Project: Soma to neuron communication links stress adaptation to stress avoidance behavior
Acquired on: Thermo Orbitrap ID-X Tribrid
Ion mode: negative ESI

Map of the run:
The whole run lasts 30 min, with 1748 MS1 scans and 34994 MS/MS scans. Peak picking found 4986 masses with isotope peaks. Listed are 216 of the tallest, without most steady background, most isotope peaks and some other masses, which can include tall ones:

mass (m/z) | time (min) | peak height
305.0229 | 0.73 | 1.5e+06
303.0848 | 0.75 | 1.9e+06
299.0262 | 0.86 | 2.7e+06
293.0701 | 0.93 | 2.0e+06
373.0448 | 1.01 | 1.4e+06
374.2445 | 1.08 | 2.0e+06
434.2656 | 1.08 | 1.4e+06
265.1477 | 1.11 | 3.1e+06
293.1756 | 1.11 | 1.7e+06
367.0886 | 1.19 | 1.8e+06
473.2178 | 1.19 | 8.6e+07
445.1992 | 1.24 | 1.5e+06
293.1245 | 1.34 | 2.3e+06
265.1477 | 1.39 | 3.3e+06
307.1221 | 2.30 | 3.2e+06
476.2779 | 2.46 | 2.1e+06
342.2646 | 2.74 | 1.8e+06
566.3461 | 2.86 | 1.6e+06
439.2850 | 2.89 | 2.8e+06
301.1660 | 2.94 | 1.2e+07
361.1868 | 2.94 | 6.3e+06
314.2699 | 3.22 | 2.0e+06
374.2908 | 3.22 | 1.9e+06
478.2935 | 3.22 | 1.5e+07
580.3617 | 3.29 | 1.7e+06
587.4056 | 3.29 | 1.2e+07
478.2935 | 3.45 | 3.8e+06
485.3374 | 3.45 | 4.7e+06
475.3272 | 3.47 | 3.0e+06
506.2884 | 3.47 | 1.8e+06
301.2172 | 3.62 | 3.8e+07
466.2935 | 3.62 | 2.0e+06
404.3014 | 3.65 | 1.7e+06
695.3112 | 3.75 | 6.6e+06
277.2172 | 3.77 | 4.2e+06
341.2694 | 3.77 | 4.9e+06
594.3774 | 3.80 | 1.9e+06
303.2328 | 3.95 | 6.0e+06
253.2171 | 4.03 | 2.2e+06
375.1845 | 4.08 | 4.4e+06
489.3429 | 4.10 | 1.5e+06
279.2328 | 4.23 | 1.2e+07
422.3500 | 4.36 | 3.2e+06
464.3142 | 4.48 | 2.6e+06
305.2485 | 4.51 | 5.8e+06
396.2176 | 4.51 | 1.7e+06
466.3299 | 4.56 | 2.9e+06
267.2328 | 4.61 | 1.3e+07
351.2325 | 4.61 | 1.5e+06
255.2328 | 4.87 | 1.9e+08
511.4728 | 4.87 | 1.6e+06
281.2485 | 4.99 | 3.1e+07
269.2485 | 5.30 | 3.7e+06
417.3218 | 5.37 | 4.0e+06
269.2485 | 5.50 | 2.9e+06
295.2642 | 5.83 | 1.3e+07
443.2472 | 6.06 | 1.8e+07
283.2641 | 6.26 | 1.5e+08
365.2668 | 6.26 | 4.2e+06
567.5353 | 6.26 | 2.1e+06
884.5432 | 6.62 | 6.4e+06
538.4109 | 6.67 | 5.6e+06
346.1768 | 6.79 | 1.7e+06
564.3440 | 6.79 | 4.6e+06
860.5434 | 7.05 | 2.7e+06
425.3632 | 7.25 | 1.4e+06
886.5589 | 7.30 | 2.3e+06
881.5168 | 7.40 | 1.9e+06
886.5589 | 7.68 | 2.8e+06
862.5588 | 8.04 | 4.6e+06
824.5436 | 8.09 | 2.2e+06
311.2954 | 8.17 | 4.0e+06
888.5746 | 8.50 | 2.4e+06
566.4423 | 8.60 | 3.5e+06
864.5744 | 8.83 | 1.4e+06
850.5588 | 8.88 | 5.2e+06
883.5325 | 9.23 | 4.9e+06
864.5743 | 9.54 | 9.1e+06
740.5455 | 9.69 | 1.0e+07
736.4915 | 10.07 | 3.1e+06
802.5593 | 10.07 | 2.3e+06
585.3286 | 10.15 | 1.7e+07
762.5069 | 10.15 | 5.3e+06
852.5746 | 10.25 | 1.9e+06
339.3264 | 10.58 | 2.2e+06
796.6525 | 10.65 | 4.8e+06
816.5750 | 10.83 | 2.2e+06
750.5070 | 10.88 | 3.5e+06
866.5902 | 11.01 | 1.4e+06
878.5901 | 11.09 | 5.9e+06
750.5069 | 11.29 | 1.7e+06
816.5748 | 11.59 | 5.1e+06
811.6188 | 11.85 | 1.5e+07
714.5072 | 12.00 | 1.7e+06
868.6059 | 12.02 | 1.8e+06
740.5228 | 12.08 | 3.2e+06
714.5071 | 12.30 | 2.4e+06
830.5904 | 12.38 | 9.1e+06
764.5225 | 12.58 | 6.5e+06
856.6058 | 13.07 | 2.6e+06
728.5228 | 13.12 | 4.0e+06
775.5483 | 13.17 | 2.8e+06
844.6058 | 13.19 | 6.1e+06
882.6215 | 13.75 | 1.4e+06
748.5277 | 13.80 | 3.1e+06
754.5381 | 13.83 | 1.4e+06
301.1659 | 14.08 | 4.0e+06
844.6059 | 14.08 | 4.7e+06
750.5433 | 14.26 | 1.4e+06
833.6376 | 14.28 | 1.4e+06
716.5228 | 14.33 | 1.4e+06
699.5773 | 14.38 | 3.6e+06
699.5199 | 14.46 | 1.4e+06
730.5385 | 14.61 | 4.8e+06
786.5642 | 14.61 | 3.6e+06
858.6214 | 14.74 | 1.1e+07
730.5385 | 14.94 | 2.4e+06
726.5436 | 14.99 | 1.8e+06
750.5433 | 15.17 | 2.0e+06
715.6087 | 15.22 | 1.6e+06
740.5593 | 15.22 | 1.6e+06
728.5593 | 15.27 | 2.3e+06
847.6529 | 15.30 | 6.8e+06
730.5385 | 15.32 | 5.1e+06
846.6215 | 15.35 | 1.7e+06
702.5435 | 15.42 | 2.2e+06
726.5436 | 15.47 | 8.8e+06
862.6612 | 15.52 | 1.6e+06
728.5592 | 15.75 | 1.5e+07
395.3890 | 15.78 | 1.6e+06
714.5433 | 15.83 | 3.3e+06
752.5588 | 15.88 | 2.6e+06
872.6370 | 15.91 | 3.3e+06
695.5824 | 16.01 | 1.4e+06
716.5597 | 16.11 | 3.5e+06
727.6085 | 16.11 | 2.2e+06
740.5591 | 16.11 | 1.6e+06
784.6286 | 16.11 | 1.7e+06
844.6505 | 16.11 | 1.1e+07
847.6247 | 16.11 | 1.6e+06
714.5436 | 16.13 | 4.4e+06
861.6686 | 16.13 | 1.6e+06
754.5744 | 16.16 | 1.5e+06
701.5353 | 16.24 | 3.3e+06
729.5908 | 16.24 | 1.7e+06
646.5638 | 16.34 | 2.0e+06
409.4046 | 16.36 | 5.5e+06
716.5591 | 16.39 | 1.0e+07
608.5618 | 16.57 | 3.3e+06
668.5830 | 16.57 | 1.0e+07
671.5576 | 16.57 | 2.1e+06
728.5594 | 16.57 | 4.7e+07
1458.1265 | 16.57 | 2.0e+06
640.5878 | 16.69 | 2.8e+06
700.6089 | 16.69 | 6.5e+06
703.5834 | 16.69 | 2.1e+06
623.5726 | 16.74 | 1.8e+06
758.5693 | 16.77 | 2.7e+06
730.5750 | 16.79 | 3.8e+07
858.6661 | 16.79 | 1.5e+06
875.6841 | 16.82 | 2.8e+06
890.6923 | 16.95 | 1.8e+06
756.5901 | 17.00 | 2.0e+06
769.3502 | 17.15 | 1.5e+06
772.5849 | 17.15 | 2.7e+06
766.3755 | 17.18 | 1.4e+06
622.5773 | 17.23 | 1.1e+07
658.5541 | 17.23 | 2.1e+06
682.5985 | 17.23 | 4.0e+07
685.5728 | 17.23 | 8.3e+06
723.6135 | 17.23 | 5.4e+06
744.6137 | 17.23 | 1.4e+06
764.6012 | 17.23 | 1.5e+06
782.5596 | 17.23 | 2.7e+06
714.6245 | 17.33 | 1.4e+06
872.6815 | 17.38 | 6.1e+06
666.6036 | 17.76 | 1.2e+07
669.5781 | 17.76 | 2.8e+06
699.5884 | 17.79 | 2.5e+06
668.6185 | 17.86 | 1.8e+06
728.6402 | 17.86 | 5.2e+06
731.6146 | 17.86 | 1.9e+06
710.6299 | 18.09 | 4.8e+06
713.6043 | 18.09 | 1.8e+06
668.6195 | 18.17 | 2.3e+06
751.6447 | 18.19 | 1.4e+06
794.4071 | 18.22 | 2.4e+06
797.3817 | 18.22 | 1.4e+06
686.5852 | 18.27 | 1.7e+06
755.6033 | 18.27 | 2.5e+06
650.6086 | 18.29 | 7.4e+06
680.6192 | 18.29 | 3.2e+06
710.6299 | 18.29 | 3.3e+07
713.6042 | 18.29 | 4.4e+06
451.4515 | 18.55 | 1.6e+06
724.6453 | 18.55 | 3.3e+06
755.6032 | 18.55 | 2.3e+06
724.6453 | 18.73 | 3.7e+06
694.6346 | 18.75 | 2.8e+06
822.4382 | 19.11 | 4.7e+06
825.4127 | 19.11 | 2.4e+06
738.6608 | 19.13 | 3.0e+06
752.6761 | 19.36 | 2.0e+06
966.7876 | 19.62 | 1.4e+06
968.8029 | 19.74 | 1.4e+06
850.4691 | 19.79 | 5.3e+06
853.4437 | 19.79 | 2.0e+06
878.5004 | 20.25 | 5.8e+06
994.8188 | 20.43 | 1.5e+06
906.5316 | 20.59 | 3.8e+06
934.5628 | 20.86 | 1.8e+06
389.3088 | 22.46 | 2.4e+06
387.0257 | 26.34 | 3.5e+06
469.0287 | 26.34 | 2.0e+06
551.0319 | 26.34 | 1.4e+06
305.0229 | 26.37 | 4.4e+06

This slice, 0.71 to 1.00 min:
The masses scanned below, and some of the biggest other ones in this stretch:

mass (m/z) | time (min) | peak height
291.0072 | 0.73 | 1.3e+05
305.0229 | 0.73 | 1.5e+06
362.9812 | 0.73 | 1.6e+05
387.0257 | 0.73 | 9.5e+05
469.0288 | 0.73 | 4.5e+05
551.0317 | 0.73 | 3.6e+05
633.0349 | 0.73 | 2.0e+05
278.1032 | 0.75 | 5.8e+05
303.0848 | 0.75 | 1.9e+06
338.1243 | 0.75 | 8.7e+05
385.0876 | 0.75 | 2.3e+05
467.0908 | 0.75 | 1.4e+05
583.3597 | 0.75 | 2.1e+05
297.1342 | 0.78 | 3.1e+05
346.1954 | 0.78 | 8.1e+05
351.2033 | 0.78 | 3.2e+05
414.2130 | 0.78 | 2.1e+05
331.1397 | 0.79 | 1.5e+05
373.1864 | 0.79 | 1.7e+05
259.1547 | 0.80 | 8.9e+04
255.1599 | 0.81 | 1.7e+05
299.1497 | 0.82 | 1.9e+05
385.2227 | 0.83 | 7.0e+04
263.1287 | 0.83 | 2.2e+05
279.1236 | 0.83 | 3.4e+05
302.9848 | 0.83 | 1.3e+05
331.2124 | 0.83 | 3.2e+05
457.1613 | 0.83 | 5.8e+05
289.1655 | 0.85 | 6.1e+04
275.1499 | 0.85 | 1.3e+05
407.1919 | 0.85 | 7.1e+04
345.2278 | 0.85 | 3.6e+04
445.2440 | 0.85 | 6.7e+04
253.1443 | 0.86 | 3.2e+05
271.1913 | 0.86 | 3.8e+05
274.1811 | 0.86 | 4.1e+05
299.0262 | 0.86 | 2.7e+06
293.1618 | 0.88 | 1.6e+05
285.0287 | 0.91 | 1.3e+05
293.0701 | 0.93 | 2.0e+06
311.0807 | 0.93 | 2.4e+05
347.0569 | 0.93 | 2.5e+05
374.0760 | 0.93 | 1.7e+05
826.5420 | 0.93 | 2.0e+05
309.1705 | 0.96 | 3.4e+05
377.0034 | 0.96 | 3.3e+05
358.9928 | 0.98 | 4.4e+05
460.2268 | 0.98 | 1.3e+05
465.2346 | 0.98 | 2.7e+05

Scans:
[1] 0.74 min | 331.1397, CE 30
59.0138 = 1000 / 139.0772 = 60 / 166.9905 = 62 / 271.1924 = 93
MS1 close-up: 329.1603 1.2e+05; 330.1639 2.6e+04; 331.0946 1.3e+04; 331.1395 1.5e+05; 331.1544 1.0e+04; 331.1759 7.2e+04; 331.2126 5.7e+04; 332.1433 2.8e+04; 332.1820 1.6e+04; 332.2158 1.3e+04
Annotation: Ion formula probably C15H23O8-. (p = 0.85) The spectrum may be mixed.
Peaks: 59.0138: C2H3O2-; 139.0772: C8H11O2- loss of C7H12O6

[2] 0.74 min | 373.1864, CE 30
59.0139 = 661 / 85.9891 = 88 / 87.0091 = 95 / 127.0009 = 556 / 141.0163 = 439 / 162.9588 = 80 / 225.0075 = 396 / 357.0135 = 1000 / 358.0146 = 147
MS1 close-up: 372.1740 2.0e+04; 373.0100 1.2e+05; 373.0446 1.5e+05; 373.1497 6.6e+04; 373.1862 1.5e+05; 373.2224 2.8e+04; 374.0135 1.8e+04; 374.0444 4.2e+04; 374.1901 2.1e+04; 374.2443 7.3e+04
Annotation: Ion formula probably C18H29O8-. This scan alone may not settle the call. Some main peaks are unassigned, so the spectrum may be mixed. The spectrum may be mixed.

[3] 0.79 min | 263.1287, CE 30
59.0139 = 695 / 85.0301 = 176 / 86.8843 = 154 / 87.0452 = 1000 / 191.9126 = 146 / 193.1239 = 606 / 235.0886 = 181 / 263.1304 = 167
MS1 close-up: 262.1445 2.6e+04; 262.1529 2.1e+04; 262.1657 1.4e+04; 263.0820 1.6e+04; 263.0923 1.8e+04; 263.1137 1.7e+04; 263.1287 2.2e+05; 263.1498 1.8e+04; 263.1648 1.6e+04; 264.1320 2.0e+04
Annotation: The ion is C15H19O4-. (p = 0.99).
Peaks: 59.0139: C2H3O2-; 85.0301: C4H5O2- loss of C11H14O2; 87.0452: C4H7O2- loss of C11H12O2; 193.1239: C12H17O2- loss of C3H2O2; 263.1304: C15H19O4- precursor

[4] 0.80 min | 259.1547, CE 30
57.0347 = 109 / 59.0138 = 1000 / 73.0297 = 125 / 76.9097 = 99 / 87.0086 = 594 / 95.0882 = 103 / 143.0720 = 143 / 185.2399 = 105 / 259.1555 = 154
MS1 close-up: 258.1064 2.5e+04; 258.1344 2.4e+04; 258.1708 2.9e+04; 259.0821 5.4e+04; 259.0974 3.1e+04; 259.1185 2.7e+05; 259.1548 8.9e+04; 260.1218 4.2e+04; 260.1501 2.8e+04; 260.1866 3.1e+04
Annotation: The ion is C13H23O5-. (p = 1.00).
Peaks: 57.0347: C3H5O-; 59.0138: C2H3O2-; 73.0297: C3H5O2- loss of C10H18O3; 87.0086: C3H3O3- loss of C10H20O2; 143.0720: C7H11O3- loss of C6H12O2; 259.1555: C13H23O5- precursor

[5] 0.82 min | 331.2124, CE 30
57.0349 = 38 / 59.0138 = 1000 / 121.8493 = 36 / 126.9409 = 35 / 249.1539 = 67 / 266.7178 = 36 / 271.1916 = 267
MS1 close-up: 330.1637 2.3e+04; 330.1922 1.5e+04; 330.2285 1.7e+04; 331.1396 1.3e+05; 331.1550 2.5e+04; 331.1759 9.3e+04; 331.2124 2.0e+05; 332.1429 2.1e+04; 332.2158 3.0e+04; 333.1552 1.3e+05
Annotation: The ion is C17H31O6-. (p = 0.91).
Peaks: 59.0138: C2H3O2-; 271.1916: C15H27O4- loss of C2H4O2

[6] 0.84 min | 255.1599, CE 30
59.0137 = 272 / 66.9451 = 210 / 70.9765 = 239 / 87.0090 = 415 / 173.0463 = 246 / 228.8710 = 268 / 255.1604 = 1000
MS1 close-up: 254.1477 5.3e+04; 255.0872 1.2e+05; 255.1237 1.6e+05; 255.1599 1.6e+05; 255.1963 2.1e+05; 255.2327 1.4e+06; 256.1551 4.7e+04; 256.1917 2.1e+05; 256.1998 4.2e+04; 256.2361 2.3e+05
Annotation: Ion formula probably C14H23O4-. This scan alone may not settle the call. The spectrum may be mixed.

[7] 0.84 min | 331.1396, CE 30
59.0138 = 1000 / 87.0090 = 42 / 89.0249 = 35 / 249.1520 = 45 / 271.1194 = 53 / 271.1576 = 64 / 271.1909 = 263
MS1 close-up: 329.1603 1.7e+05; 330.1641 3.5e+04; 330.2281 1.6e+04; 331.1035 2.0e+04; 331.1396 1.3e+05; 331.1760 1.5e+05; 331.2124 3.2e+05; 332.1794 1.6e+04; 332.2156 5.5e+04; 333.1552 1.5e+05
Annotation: Ion formula probably C15H23O8-. (p = 0.71) The spectrum may be mixed.
Peaks: 59.0138: C2H3O2-; 87.0090: C3H3O3-; 271.1194: C13H19O6- loss of C2H4O2

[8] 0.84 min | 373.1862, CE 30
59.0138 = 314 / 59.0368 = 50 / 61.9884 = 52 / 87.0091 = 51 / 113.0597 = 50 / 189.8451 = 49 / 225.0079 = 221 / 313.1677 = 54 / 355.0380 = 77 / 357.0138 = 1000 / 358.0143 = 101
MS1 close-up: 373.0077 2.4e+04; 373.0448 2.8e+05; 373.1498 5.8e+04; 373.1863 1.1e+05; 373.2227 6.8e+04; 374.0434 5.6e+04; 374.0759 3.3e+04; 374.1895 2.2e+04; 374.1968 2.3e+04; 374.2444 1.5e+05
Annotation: Ion formula probably C18H29O8-. Another ion of the same compound would help confirm this. Some main peaks are unassigned, so the spectrum may be mixed. The spectrum may be mixed.

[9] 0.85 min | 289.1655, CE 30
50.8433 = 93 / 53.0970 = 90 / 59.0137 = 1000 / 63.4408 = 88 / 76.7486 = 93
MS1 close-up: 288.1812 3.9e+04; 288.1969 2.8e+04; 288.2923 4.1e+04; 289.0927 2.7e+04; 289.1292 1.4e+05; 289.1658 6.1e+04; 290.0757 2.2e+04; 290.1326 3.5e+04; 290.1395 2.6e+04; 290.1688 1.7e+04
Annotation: The ion is C14H25O6-. This scan alone may not settle the call. (p = 0.97) The spectrum may be mixed.
Peaks: 59.0137: C2H3O2-

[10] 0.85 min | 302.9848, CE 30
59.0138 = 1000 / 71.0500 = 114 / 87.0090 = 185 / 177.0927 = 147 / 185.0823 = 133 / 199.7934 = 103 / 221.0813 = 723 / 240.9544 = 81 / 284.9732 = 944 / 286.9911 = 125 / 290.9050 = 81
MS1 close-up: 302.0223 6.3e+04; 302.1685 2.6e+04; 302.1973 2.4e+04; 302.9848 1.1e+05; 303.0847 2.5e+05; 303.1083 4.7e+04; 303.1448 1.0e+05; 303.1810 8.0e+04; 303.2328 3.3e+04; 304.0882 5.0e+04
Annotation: No formula scored well. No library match. The spectrum may be mixed.

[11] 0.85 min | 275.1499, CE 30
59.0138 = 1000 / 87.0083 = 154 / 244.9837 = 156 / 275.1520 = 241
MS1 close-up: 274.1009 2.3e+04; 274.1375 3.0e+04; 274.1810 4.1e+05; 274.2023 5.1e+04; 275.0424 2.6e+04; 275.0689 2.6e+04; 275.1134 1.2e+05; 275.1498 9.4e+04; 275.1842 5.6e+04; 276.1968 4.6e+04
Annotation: The ion is C13H23O6-. (p = 0.94).
Peaks: 59.0138: C2H3O2-; 87.0083: C3H3O3- loss of C10H20O3; 275.1520: C13H23O6- precursor

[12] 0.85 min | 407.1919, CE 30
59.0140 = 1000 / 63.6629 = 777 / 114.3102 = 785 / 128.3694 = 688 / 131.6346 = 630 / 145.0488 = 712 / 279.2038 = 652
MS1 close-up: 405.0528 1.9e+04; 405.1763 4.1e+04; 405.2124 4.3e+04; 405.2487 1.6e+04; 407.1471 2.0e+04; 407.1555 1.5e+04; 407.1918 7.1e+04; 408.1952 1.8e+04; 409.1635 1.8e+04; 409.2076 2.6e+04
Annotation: The ion is C18H31O10-. Another ion of the same compound would help confirm this. Some main peaks are unassigned, so the spectrum may be mixed.

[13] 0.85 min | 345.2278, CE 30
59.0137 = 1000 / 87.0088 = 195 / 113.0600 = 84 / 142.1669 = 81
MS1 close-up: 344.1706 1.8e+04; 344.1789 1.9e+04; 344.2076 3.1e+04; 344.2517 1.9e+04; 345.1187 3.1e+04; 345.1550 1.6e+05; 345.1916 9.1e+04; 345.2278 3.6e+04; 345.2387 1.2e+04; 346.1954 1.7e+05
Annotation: Ion formula probably C18H33O6-. (p = 0.85) The spectrum may be mixed.
Peaks: 59.0137: C2H3O2-; 87.0088: C3H3O3-; 113.0600: C6H9O2-

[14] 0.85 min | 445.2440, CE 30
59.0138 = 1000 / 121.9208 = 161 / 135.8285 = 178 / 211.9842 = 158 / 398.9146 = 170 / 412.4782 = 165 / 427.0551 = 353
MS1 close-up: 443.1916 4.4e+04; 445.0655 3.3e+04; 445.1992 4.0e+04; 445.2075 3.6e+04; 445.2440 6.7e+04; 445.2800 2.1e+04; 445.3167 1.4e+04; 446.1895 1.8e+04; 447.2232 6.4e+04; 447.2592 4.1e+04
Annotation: The ion is C22H37O9-. Another ion of the same compound would help confirm this. Some main peaks are unassigned, so the spectrum may be mixed. The spectrum may be mixed.

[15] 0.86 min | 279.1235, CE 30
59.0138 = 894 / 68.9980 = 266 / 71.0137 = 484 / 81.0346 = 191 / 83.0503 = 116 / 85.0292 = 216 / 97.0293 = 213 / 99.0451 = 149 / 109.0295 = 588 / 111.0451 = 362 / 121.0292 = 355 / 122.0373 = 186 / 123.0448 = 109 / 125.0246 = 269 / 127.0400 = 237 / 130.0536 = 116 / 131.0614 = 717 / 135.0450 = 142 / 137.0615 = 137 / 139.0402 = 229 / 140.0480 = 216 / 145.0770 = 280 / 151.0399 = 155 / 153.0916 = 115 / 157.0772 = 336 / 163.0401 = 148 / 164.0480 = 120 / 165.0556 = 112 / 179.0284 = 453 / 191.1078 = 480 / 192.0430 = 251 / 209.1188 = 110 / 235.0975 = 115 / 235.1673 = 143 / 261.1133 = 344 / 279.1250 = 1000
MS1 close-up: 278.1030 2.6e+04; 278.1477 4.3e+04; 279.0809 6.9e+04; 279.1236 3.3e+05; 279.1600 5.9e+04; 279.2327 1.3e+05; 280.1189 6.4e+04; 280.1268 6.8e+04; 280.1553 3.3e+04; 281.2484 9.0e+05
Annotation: The ion is C15H19O5-. (p = 1.00).
Peaks: 59.0138: C2H3O2-; 68.9980: C3HO2-; 71.0137: C3H3O2-; 81.0346: C5H5O- loss of C10H14O4; 83.0503: C5H7O- loss of C10H12O4; 85.0292: C4H5O2- loss of C11H14O3; 97.0293: C5H5O2- loss of C10H14O3; 99.0451: C5H7O2- loss of C10H12O3; 109.0295: C6H5O2- loss of C9H14O3; 111.0451: C6H7O2- loss of C9H12O3; 121.0292: C7H5O2- loss of C8H14O3; 122.0373: C7H6O2-•; 123.0448: C7H7O2- loss of C8H12O3; 125.0246: C6H5O3- loss of C9H14O2; 127.0400: C6H7O3- loss of C9H12O2; 135.0450: C8H7O2- loss of C7H12O3; 137.0615: C8H9O2- loss of C7H10O3; 139.0402: C7H7O3- loss of C8H12O2; 140.0480: C7H8O3-•; 151.0399: C8H7O3- loss of C7H12O2; 153.0916: C9H13O2- loss of C6H6O3; 163.0401: C9H7O3- loss of C6H12O2; 164.0480: C9H8O3-•; 165.0556: C9H9O3- loss of C6H10O2; 191.1078: C12H15O2- loss of C3H4O3; 192.0430: C10H8O4-•; 209.1188: C12H17O3- loss of C3H2O2; 235.0975: C13H15O4- loss of C2H4O; 261.1133: C15H17O4- loss of H2O; 279.1250: C15H19O5- precursor

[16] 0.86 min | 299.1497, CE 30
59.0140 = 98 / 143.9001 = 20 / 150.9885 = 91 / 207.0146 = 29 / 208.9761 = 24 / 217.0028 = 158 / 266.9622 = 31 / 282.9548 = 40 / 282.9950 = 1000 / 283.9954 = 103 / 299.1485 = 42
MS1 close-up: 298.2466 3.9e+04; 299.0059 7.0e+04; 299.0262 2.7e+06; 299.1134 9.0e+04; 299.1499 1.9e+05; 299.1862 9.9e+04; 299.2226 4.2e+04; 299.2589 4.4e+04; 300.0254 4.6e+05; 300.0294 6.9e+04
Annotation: Ion formula probably C15H23O6-. Another ion of the same compound would help confirm this. The spectrum may be mixed.

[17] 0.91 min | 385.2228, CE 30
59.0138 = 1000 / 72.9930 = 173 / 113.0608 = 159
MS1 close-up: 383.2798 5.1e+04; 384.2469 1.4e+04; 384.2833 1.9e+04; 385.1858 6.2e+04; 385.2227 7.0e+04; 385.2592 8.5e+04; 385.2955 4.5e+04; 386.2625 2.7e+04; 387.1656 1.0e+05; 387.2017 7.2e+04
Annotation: The ion is C20H33O7-. (p = 0.91).
Peaks: 59.0138: C2H3O2-; 72.9930: C2HO3-; 113.0608: C6H9O2-

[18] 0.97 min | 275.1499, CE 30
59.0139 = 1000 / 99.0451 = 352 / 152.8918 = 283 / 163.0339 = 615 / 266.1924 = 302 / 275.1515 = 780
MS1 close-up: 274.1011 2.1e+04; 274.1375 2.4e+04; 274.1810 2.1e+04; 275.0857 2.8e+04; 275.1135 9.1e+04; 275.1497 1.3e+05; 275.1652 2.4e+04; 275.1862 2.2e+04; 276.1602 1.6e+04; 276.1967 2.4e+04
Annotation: Ion formula probably C13H23O6-. (p = 0.77) The spectrum may be mixed.
Peaks: 59.0139: C2H3O2-; 99.0451: C5H7O2- loss of C8H16O4; 275.1515: C13H23O6- precursor

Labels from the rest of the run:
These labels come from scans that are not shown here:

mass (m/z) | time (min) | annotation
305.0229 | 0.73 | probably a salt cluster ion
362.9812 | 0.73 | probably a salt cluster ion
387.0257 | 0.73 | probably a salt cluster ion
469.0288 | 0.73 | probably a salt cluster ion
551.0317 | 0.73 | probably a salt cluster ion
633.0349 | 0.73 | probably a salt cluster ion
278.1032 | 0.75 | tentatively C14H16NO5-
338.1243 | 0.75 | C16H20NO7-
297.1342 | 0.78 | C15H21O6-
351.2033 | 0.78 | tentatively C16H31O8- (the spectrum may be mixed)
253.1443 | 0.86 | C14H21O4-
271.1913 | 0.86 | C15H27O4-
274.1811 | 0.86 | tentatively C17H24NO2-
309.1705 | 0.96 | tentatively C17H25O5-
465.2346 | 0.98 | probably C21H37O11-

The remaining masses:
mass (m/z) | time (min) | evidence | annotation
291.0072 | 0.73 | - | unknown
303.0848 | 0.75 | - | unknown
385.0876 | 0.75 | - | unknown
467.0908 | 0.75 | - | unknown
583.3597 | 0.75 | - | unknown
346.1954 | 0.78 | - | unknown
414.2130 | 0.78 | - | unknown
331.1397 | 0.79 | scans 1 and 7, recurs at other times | tentatively C15H23O8- (the spectrum may be mixed) (perhaps background, or a peak's tail)
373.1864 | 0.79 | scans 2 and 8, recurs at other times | tentatively C18H29O8- (the spectrum may be mixed) (perhaps background, or a peak's tail)
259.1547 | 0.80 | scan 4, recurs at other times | C13H23O5- (perhaps background, or a peak's tail)
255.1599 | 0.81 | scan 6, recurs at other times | tentatively C14H23O4- (the spectrum may be mixed) (perhaps background, or a peak's tail)
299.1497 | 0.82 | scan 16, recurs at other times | tentatively C15H23O6- (the spectrum may be mixed) (perhaps background, or a peak's tail)
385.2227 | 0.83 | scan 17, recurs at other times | C20H33O7- (perhaps background, or a peak's tail)
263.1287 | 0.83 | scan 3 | C15H19O4-
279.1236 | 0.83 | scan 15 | C15H19O5-
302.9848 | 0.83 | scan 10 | unknown
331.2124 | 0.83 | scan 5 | C17H31O6-
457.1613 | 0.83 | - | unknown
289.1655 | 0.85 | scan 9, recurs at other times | probably C14H25O6- (the spectrum may be mixed) (perhaps background, or a peak's tail)
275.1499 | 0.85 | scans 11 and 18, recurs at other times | C13H23O6- (perhaps background, or a peak's tail)
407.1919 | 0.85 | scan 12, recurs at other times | probably C18H31O10- (the spectrum may be mixed) (perhaps background, or a peak's tail)
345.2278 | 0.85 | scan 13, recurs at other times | tentatively C18H33O6- (the spectrum may be mixed) (perhaps background, or a peak's tail)
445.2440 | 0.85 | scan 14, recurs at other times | probably C22H37O9- (the spectrum may be mixed) (perhaps background, or a peak's tail)
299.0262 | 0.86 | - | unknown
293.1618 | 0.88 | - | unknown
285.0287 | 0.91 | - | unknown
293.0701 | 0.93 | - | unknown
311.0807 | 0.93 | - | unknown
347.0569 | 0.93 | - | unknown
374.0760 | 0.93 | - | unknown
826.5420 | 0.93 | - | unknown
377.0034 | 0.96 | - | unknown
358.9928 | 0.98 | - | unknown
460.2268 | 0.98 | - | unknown